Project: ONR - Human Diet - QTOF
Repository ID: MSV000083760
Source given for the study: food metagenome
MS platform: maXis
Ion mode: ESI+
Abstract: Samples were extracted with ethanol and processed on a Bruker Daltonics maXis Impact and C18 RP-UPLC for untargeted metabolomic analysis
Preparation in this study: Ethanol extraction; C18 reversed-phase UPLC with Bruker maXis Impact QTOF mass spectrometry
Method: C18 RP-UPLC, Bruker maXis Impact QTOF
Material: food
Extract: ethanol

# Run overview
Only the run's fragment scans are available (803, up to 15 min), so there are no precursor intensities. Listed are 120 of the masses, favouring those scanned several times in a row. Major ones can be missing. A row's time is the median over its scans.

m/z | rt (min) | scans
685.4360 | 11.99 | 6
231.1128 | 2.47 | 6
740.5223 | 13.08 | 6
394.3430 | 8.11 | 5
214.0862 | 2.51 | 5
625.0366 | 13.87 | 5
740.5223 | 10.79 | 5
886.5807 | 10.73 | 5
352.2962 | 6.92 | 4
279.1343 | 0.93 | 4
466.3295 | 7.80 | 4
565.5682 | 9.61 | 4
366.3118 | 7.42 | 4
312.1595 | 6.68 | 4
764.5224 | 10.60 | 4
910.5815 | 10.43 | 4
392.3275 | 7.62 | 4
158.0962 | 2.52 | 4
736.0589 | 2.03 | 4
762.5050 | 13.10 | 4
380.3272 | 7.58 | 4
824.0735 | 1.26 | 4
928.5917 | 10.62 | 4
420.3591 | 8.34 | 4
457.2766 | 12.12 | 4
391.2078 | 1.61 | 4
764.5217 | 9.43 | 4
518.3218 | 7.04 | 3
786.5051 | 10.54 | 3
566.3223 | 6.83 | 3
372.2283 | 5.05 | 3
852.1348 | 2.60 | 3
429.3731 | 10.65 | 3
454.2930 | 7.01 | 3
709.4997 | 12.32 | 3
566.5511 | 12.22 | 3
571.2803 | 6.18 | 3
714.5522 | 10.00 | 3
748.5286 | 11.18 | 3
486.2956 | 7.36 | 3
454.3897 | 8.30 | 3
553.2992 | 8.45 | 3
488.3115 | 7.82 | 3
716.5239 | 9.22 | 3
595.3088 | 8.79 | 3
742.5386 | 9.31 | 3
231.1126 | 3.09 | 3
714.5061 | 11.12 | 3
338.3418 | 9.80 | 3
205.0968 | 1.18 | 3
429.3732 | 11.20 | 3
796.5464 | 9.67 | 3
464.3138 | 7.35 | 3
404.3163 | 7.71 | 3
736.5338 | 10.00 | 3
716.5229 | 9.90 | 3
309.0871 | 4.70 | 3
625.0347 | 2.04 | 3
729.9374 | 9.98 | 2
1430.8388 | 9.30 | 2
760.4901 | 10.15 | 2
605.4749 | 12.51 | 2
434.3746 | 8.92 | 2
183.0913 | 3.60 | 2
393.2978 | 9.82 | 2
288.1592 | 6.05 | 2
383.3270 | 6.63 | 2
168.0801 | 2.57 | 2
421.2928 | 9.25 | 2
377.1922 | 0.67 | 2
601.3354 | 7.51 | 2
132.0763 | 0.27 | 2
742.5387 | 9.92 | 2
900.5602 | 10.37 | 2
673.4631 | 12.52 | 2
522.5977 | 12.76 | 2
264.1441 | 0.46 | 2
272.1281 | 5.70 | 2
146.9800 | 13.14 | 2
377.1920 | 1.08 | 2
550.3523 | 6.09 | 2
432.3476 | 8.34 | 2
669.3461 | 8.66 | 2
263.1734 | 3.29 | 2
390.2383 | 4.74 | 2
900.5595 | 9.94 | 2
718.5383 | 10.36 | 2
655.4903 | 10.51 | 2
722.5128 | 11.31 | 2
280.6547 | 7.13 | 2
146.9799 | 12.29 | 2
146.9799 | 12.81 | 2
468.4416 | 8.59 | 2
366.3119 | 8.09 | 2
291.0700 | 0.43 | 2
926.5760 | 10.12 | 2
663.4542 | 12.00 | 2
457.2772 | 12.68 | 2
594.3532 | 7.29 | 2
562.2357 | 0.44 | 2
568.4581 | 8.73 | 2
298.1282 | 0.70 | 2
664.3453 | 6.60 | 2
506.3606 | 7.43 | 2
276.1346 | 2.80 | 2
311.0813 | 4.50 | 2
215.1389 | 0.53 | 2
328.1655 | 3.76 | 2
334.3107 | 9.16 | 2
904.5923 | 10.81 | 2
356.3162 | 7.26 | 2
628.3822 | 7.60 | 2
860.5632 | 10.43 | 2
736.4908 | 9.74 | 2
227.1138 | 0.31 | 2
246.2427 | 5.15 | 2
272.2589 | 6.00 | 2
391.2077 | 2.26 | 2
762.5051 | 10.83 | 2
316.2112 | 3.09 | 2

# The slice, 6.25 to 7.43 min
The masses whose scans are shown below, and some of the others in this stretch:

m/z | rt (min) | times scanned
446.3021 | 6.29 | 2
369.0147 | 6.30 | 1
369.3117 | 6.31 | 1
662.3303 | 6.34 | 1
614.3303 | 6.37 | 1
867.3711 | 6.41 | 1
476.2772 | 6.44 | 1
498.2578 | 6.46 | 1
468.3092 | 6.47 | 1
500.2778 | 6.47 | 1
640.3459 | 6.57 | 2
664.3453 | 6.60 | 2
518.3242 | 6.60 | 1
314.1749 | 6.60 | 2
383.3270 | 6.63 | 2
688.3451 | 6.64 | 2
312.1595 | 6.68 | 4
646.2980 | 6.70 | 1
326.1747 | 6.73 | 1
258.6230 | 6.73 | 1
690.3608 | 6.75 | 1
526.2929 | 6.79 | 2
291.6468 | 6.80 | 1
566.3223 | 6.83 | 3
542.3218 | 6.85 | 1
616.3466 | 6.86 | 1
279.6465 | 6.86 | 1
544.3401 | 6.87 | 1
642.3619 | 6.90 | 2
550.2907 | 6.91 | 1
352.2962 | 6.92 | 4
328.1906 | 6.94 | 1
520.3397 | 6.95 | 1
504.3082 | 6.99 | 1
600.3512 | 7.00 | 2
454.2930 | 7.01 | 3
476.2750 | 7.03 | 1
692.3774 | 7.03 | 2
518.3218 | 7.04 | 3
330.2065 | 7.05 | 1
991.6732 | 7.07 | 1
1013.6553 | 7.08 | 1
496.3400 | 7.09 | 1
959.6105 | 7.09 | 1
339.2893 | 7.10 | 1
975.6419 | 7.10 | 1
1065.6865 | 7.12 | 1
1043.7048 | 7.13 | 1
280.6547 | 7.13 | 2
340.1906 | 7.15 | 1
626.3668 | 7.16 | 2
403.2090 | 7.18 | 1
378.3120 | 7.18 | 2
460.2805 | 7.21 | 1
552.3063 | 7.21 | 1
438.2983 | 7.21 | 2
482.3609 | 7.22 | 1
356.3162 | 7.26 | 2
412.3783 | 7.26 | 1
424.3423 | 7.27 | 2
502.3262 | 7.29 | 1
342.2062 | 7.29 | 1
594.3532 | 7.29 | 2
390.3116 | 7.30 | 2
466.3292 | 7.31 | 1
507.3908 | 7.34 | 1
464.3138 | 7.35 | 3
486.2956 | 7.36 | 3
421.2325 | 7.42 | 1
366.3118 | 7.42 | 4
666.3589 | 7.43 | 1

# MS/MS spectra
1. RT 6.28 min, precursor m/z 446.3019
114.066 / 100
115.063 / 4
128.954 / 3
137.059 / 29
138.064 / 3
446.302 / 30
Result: Fragments with one fitting formula: 114.066 C4H8N3O+. Candidate ion formulas, none certain: C25H40N3O4+ 0.16. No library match.

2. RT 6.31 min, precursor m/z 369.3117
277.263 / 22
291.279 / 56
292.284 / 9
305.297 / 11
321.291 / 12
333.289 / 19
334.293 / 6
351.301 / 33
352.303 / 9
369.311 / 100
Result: C21H41N2O3+; most likely C21H40N2O3 as [M+H]+. No structure assigned. (p = 0.75).
Assigned peaks: 277.263 C18H33N2+; 291.279 C19H35N2+; 333.289 C21H37N2O+; 369.311 C21H41N2O3+ (precursor)

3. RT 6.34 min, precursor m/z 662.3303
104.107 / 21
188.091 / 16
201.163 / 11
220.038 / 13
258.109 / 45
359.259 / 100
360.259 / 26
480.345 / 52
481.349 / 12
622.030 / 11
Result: C31H53NO12P+; most likely C31H52NO12P as [M+H]+. No structure assigned. (p = 0.84). Class: Glycerophospholipids. This scan alone may not settle the call.
Possible structures for C31H52NO12P [M+H]+ (probability): 0.14 CCC=CCC=CCC=CCC=CCC=CCCCC(=O)OC(CO)COP(=O)(O)OCCNCC1(O)OCC(O)C(O)C1O (in silico); 0.04 CCC=CCC=CCC=CCC=CCC=CCCCC(=O)OCC(O)COP(=O)(O)OCCNCC1(O)OCC(O)C(O)C1O (in silico); 0.82 other
Assigned peaks: 104.107 C5H14NO+; 188.091 C8H14NO4+; 201.163 C15H21+; 258.109 C8H21NO6P+; 359.259 C23H35O3+

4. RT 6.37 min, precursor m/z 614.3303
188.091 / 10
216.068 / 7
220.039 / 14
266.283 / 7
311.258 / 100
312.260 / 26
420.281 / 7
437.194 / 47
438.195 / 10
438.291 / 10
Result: Tentative composition C27H53NO12P+. (p = 0.62).
Possible structures for C27H52NO12P [M+H]+ (probability): 0.09 CCCCCCC=CCCCCCCCC(=O)OC(CO)COP(=O)(O)OCCNCC1(O)OCC(O)C(O)C1O (in silico); 0.05 CCCCCCC=CCCCCCCCC(=O)OCC(O)COP(=O)(O)OCCNCC1(O)OCC(O)C(O)C1O (in silico); 0.86 other
Assigned peaks: 188.091 C8H14NO4+; 266.283 C18H36N+; 311.258 C19H35O3+; 437.194 C19H34O9P+

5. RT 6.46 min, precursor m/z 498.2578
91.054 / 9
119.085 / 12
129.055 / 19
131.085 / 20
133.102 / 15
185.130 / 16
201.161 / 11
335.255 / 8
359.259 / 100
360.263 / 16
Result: C23H42NNaO7P+; most likely C23H42NO7P as [M+Na]+. No structure assigned. (p = 0.81). Class: Glycerophospholipids. This scan alone may not settle the call.
Assigned peaks: 91.054 C7H7+; 119.085 C9H11+; 129.055 C6H9O3+; 131.085 C10H11+; 133.102 C10H13+; 335.255 C19H36NaO3+

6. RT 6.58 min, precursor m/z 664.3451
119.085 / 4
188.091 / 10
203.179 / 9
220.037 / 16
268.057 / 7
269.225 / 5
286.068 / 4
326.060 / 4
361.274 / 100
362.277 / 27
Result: C31H55NO12P+; most likely C31H54NO12P as [M+H]+. No structure assigned. (p = 0.87).
Possible structures for C31H54NO12P [M+H]+ (probability): 0.15 CCCCCC=CCC=CCC=CCC=CCCCC(=O)OC(CO)COP(=O)(O)OCCNCC1(O)OCC(O)C(O)C1O (in silico); 0.06 CCCCCC=CCC=CCC=CCC=CCCCC(=O)OCC(O)COP(=O)(O)OCCNCC1(O)OCC(O)C(O)C1O (in silico); 0.79 other
Assigned peaks: 119.085 C9H11+; 188.091 C8H14NO4+; 203.179 C15H23+; 220.037 C7H11NO5P+; 268.057 C8H15NO7P+; 269.225 C20H29+; 286.068 C8H17NO8P+; 361.274 C23H37O3+

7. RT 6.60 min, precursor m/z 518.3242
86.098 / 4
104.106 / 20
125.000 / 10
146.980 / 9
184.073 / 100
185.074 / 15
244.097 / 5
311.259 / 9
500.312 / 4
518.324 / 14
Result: C26H49NO7P+; most likely C26H48NO7P as [M+H]+. No structure assigned. (p = 0.87).
Assigned peaks: 104.106 C5H14NO+; 125.000 C2H6O4P+; 184.073 C5H15NO4P+; 244.097 C14H14NO3+; 500.312 C26H47NO6P+; 518.324 C26H49NO7P+ (precursor)

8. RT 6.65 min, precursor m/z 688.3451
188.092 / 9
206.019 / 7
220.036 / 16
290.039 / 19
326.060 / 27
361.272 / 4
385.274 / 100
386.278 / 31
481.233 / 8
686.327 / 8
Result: Tentative composition C33H55NO12P+. This scan alone may not settle the call. (p = 0.72).
Possible structures for C33H54NO12P [M+H]+ (probability): 0.24 CCC=CCC=CCC=CCC=CCC=CCC=CCCC(=O)OC(CO)COP(=O)(O)OCCNCC1(O)OCC(O)C(O)C1O; 0.21 CCC=CCC=CCC=CCC=CCC=CCC=CCCC(=O)OCC(O)COP(=O)(O)OCCNCC1(O)OCC(O)C(O)C1O; 0.55 other
Assigned peaks: 188.092 C8H14NO4+; 220.036 C7H11NO5P+; 361.272 C23H37O3+; 385.274 C25H37O3+; 481.233 C25H38O7P+

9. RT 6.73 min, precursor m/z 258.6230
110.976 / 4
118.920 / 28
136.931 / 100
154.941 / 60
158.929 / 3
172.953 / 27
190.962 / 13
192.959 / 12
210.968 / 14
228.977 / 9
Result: Reads as inorganic or metal-containing ion. (p = 0.80)

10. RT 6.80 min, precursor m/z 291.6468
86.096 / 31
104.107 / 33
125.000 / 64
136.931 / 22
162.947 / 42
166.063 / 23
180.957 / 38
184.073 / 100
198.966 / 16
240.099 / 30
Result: Fragments with one fitting formula: 86.096 C5H12N+. No formula scored well. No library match.

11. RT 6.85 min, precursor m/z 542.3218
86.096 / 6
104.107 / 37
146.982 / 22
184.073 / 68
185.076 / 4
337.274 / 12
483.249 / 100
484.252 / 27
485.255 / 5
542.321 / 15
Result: Probably LPC 18:2, C26H50NO7P, as [M+Na]+. (p = 0.81).
Assigned peaks: 86.096 C5H12N+; 104.107 C5H14NO+; 146.982 C2H5NaO4P+; 337.274 C21H37O3+; 483.249 C23H41NaO7P+; 542.321 C26H50NNaO7P+ (precursor)

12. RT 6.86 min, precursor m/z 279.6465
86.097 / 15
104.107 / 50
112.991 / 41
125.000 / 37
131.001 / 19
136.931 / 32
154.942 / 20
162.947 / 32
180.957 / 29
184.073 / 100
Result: No formula scored well. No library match.

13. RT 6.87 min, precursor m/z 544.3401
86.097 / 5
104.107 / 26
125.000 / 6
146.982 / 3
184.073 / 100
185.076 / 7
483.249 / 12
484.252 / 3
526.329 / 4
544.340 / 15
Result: Probably LPC 20:4, C28H50NO7P, as [M+H]+. (p = 0.89).
Assigned peaks: 86.097 C5H12N+; 104.107 C5H14NO+; 125.000 C2H6O4P+; 184.073 C5H15NO4P+; 544.340 C28H51NO7P+ (precursor)

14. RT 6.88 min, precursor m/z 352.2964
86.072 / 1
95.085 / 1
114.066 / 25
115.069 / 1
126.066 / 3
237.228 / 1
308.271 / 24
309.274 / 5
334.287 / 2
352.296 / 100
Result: Tentative composition C20H38N3O2+.

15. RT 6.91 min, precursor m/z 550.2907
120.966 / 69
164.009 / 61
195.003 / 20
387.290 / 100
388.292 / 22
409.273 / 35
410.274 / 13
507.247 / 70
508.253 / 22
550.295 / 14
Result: Probably LPE 22:5, C27H46NO7P, as [M+Na]+. Another ion of the same compound would help confirm this. (p = 0.82).
Assigned peaks: 164.009 C2H8NNaO4P+; 195.003 C3H9NaO6P+; 387.290 C25H39O3+; 409.273 C23H40NO3P+•; 507.247 C25H41NaO7P+; 550.295 C27H46NNaO7P+ (precursor)

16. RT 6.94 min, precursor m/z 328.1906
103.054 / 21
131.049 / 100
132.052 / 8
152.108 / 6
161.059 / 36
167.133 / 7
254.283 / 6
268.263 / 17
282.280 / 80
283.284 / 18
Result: Tentative composition C20H26NO3+. This spectrum alone may not be enough to confirm it. (p = 0.69).
Assigned peaks: 103.054 C8H7+; 131.049 C9H7O+; 161.059 C10H9O2+

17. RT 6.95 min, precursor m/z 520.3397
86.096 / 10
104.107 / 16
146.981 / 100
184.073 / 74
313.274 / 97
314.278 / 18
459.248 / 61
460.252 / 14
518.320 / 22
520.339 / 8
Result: Composition C26H51NO7P+; not identified further.

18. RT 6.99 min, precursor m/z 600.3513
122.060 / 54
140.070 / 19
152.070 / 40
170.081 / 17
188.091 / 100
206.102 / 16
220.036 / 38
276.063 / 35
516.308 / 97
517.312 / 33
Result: Fragments with one fitting formula: 170.081 C8H12NO3+, 152.070 C8H10NO2+, 140.070 C7H10NO2+, 122.060 C7H8NO+. No formula scored well. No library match.

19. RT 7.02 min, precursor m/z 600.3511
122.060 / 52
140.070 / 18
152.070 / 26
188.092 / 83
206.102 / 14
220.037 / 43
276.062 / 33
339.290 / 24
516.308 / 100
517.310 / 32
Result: Fragments with one fitting formula: 152.070 C8H10NO2+, 122.060 C7H8NO+. No formula scored well. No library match.

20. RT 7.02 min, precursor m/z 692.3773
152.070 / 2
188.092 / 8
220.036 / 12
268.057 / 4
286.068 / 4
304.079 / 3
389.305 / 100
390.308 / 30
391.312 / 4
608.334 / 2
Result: C33H59NO12P+; most likely C33H58NO12P as [M+H]+. No structure assigned. (p = 0.77).
Possible structures for C33H58NO12P [M+H]+ (probability): 0.11 CCCCCC=CCC=CCC=CCC=CCCCCCC(=O)OC(CO)COP(=O)(O)OCCNCC1(O)OCC(O)C(O)C1O (in silico); 0.03 CCCCCC=CCC=CCC=CCC=CCCCCCC(=O)OCC(O)COP(=O)(O)OCCNCC1(O)OCC(O)C(O)C1O (in silico); 0.86 other
Assigned peaks: 188.092 C8H14NO4+; 220.036 C7H11NO5P+; 268.057 C8H15NO7P+; 286.068 C8H17NO8P+; 389.305 C25H41O3+

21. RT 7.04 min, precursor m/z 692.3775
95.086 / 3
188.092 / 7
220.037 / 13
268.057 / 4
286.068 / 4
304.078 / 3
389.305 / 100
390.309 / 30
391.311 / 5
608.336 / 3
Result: C33H59NO12P+; most likely C33H58NO12P as [M+H]+. No structure assigned. (p = 0.77).
Possible structures for C33H58NO12P [M+H]+ (probability): 0.11 CCCCCC=CCC=CCC=CCC=CCCCCCC(=O)OC(CO)COP(=O)(O)OCCNCC1(O)OCC(O)C(O)C1O (in silico); 0.03 CCCCCC=CCC=CCC=CCC=CCCCCCC(=O)OCC(O)COP(=O)(O)OCCNCC1(O)OCC(O)C(O)C1O (in silico); 0.86 other
Assigned peaks: 220.037 C7H11NO5P+; 268.057 C8H15NO7P+; 286.068 C8H17NO8P+; 389.305 C25H41O3+

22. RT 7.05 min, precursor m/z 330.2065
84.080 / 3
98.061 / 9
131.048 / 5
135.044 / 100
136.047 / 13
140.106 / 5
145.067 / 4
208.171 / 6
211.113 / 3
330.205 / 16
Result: Candidate ion formulas, none certain: C20H28NO3+ 0.81. Top candidate: [M+H]+ of C20H27NO3. Assuming C20H28NO3+: assigned ions: 140.106 C8H14NO+, 135.044 C8H7O2+, 131.048 C9H7O+. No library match.

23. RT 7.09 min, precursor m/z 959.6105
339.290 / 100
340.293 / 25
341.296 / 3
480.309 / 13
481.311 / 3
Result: Tentative composition C46H93N2O14P2+. (p = 0.84).
Assigned peaks: 339.290 C21H39O3+

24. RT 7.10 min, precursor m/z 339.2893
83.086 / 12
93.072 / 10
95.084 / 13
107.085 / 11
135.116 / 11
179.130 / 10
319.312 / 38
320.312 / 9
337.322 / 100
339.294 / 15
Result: Tentative composition C21H39O3+. Another ion of the same compound would help confirm this. Some main peaks are unassigned, so the spectrum may be mixed.

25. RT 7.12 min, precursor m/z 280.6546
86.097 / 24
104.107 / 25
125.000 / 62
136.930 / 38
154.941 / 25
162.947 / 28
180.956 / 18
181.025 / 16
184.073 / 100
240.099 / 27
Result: Reads as inorganic or metal-containing ion. This scan alone may not settle the call. (p = 0.75)

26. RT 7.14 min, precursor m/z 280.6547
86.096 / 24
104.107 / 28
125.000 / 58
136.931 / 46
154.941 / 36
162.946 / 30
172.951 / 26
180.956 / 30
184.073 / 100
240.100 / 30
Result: Reads as inorganic or metal-containing ion. This scan alone may not settle the call. (p = 0.77)

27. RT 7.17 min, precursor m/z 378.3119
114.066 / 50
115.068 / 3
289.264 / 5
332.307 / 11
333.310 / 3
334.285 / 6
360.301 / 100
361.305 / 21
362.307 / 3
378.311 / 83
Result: Composition C22H40N3O2+; not identified further. (p = 0.97).
Assigned peaks: 114.066 C4H8N3O+; 289.264 C19H33N2+; 334.285 C20H36N3O+; 360.301 C22H38N3O+; 378.311 C22H40N3O2+ (precursor)

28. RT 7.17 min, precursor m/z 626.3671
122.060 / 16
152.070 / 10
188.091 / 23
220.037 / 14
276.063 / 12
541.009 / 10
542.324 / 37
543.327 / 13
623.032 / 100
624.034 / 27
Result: Fragments with one fitting formula: 152.070 C8H10NO2+, 122.060 C7H8NO+. No formula scored well. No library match.

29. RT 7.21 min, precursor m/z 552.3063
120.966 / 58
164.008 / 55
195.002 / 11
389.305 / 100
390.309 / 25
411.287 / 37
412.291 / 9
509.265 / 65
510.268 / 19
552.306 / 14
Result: Composition C27H48NNaO7P+; not identified further. (p = 0.99).
Assigned peaks: 164.008 C2H8NNaO4P+; 195.002 C3H9NaO6P+; 389.305 C25H41O3+; 509.265 C25H43NaO7P+; 552.306 C27H48NNaO7P+ (precursor)

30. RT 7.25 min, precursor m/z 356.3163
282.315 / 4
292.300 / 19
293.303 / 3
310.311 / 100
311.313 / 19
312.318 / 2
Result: C21H42NO3+; most likely C21H41NO3 as [M+H]+. No structure assigned. (p = 1.00).
Assigned peaks: 292.300 C20H38N+; 310.311 C20H40NO+

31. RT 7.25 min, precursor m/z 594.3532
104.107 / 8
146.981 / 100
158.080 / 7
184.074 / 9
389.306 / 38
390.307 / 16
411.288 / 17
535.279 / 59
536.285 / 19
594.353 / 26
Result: C30H54NNaO7P+; most likely C30H54NO7P as [M+Na]+. No structure assigned. (p = 0.94).
Assigned peaks: 104.107 C5H14NO+; 146.981 C2H5NaO4P+; 158.080 C7H12NO3+; 411.288 C27H39O3+; 535.279 C27H45NaO7P+; 594.353 C30H54NNaO7P+ (precursor)

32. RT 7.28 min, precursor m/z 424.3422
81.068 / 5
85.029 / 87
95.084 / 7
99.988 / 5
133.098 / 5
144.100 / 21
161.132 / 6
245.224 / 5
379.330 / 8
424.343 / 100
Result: Composition C25H46NO4+; not identified further. This scan alone may not settle the call. (p = 0.98).
Assigned peaks: 85.029 C4H5O2+; 161.132 C12H17+; 424.343 C25H46NO4+ (precursor)

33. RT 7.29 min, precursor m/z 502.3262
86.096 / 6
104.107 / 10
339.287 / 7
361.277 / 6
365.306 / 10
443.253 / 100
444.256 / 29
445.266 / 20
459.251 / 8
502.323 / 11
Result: C24H50NNaO6P+; most likely C24H50NO6P as [M+Na]+. No structure assigned. (p = 0.96).
Assigned peaks: 86.096 C5H12N+; 104.107 C5H14NO+; 339.287 C19H40NaO3+; 365.306 C23H41O3+; 443.253 C21H41NaO6P+; 502.323 C24H50NNaO6P+ (precursor)

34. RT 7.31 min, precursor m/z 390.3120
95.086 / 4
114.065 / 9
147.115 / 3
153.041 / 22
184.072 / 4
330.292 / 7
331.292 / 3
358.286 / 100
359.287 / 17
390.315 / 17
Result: Tentative composition C23H40N3O2+. (p = 0.67).
Possible structures for C23H39N3O2 [M+H]+ (probability): 0.39 CCCCCCCC1CC2CCC3=C(C(=O)OC)C(CCCCC)N=C(N1)N32; 0.08 CCCCCCC=CCC1CCC2=C(C(=O)OC)C(CCCCC)N=C(N)N21; 0.53 other
Assigned peaks: 95.086 C7H11+; 114.065 C4H8N3O+; 358.286 C22H36N3O+; 390.315 C23H40N3O2+ (precursor)

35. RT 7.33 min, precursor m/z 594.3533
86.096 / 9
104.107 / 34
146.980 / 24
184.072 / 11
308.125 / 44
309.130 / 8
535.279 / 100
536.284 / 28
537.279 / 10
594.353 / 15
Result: Probably LPC 22:4, C30H54NO7P, as [M+Na]+. (p = 0.79).
Assigned peaks: 86.096 C5H12N+; 104.107 C5H14NO+; 535.279 C27H45NaO7P+; 594.353 C30H54NNaO7P+ (precursor)

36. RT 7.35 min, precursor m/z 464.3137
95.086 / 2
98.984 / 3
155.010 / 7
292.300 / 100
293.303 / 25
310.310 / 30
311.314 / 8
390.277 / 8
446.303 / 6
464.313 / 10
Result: C23H47NO6P+; most likely C23H46NO6P as [M+H]+. No structure assigned. (p = 0.99). Class: Glycerophospholipids.
Possible structures for C23H46NO6P [M+H]+ (probability): 0.14 CCCCCC=CCC=CCCCCCCCCNCCOP(=O)(O)OCC(O)CO (in silico); 0.86 other
Assigned peaks: 155.010 C3H8O5P+; 292.300 C20H38N+; 310.310 C20H40NO+; 390.277 C20H41NO4P+; 446.303 C23H45NO5P+; 464.313 C23H47NO6P+ (precursor)

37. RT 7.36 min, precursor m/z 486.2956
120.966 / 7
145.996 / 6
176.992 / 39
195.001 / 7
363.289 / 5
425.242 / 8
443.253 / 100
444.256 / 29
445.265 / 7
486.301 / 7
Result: Elutes with scan 36, and the two masses fit one molecule, C23H46NO6P, as [M+H]+ there and [M+Na]+ here. Probably LPE O-18:2, C23H46NO6P, as [M+Na]+. (p = 0.89).
Assigned peaks: 176.992 C3H7NaO5P+; 425.242 C21H39NaO5P+; 443.253 C21H41NaO6P+

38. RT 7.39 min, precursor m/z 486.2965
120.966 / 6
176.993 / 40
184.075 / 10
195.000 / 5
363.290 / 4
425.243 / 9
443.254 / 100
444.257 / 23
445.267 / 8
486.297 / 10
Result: Elutes with scan 36, and together they fit one molecule, C23H46NO6P, as [M+H]+ there and [M+Na]+ here. Probably LPE O-18:2, C23H46NO6P, as [M+Na]+. (p = 0.89).
Assigned peaks: 184.075 C12H10NO+; 425.243 C21H39NaO5P+; 443.254 C21H41NaO6P+; 445.267 C21H43NaO6P+; 486.297 C23H46NNaO6P+ (precursor)

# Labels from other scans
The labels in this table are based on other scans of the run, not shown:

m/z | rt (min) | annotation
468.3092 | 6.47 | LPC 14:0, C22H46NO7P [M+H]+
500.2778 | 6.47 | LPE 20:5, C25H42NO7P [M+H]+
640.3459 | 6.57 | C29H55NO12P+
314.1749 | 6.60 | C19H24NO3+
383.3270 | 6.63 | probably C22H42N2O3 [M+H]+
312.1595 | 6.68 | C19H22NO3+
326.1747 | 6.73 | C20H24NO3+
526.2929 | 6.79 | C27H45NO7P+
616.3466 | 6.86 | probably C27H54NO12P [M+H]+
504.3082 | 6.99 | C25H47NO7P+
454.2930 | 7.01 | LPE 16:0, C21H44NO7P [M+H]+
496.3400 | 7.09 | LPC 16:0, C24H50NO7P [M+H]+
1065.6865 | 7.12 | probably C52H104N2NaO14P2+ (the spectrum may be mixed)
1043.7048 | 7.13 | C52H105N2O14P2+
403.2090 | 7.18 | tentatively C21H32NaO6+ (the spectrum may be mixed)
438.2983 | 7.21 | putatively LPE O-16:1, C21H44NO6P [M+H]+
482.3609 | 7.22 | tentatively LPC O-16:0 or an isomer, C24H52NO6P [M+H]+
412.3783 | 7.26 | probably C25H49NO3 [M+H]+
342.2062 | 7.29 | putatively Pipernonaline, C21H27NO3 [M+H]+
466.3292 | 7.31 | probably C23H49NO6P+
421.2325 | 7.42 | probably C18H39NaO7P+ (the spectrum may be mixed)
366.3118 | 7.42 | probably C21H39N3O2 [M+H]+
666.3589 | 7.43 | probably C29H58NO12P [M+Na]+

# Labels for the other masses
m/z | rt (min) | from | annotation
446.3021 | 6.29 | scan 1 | unknown
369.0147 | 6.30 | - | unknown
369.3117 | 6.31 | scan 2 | probably C21H40N2O3 [M+H]+
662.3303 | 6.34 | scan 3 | probably C31H52NO12P [M+H]+
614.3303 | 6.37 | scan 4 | tentatively C27H53NO12P+
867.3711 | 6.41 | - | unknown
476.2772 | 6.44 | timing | probably [M+H]+ of the molecule that gives 498.2578 (C23H42NO7P)
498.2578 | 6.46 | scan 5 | probably C23H42NO7P [M+Na]+
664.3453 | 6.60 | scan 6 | probably C31H54NO12P [M+H]+
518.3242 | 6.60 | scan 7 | probably C26H48NO7P [M+H]+
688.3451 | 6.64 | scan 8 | tentatively C33H55NO12P+
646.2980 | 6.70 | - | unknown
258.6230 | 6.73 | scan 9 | probably an inorganic or metal-containing ion
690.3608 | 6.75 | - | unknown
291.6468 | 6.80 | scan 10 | unknown
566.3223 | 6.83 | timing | probably [M+Na]+ of the molecule that gives 544.3401 (likely LPC 20:4)
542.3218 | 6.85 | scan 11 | likely LPC 18:2, C26H50NO7P [M+Na]+
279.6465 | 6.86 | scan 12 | unknown
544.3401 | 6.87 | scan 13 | likely LPC 20:4, C28H50NO7P [M+H]+
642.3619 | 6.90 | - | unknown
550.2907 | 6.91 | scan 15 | likely LPE 22:5, C27H46NO7P [M+Na]+
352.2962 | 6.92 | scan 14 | tentatively C20H38N3O2+
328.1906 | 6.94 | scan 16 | tentatively C20H26NO3+
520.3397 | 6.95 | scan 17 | probably C26H51NO7P+
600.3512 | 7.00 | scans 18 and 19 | unknown
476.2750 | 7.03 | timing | probably [M+Na]+ of the molecule that gives 454.2930 (LPE 16:0)
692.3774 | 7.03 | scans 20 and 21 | probably C33H58NO12P [M+H]+
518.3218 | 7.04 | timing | probably [M+Na]+ of the molecule that gives 496.3400 (LPC 16:0)
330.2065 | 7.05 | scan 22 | unknown
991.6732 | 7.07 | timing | probably [2M+H]+ of the molecule that gives 496.3400 (LPC 16:0)
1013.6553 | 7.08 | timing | probably [2M+Na]+ of the molecule that gives 496.3400 (LPC 16:0)
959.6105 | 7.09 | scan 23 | tentatively C46H93N2O14P2+
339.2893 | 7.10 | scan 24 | tentatively C21H39O3+ (the spectrum may be mixed)
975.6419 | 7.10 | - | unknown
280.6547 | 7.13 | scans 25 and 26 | probably an inorganic or metal-containing ion
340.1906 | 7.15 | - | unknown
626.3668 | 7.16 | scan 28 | unknown
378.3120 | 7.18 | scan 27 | C22H40N3O2+
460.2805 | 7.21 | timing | probably [M+Na]+ of the molecule that gives 438.2983 (putatively LPE O-16:1)
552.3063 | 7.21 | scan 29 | C27H48NNaO7P+
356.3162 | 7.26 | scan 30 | probably C21H41NO3 [M+H]+
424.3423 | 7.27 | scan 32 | probably C25H46NO4+
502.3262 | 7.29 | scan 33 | probably C24H50NO6P [M+Na]+
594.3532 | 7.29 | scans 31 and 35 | likely LPC 22:4, C30H54NO7P [M+Na]+
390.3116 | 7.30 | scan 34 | tentatively C23H40N3O2+
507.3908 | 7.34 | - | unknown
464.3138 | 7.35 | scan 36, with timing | probably [M+H]+ of the molecule that gives 486.2956 (likely LPE O-18:2)
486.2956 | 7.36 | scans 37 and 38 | likely LPE O-18:2, C23H46NO6P [M+Na]+

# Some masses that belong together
- At 6.46 min, 2 masses probably come from one molecule, C23H42NO7P: 498.2578 [M+Na]+ and 476.2772 [M+H]+.
- At 6.87 min, 2 masses probably come from one molecule, likely LPC 20:4 (C28H50NO7P): 544.3401 [M+H]+ and 566.3223 [M+Na]+.
- At 7.01 min, 2 masses probably come from one molecule, LPE 16:0 (C21H44NO7P): 454.2930 [M+H]+ and 476.2750 [M+Na]+.
- At 7.09 min, 4 masses probably come from one molecule, LPC 16:0 (C24H50NO7P): 496.3400 [M+H]+, 518.3218 [M+Na]+, 991.6732 [2M+H]+ and 1013.6553 [2M+Na]+.
- At 7.21 min, 2 masses probably come from one molecule, putatively LPE O-16:1 (C21H44NO6P): 438.2983 [M+H]+ and 460.2805 [M+Na]+.
- At 7.36 min, 2 masses probably come from one molecule, likely LPE O-18:2 (C23H46NO6P): 486.2956 [M+Na]+ and 464.3138 [M+H]+.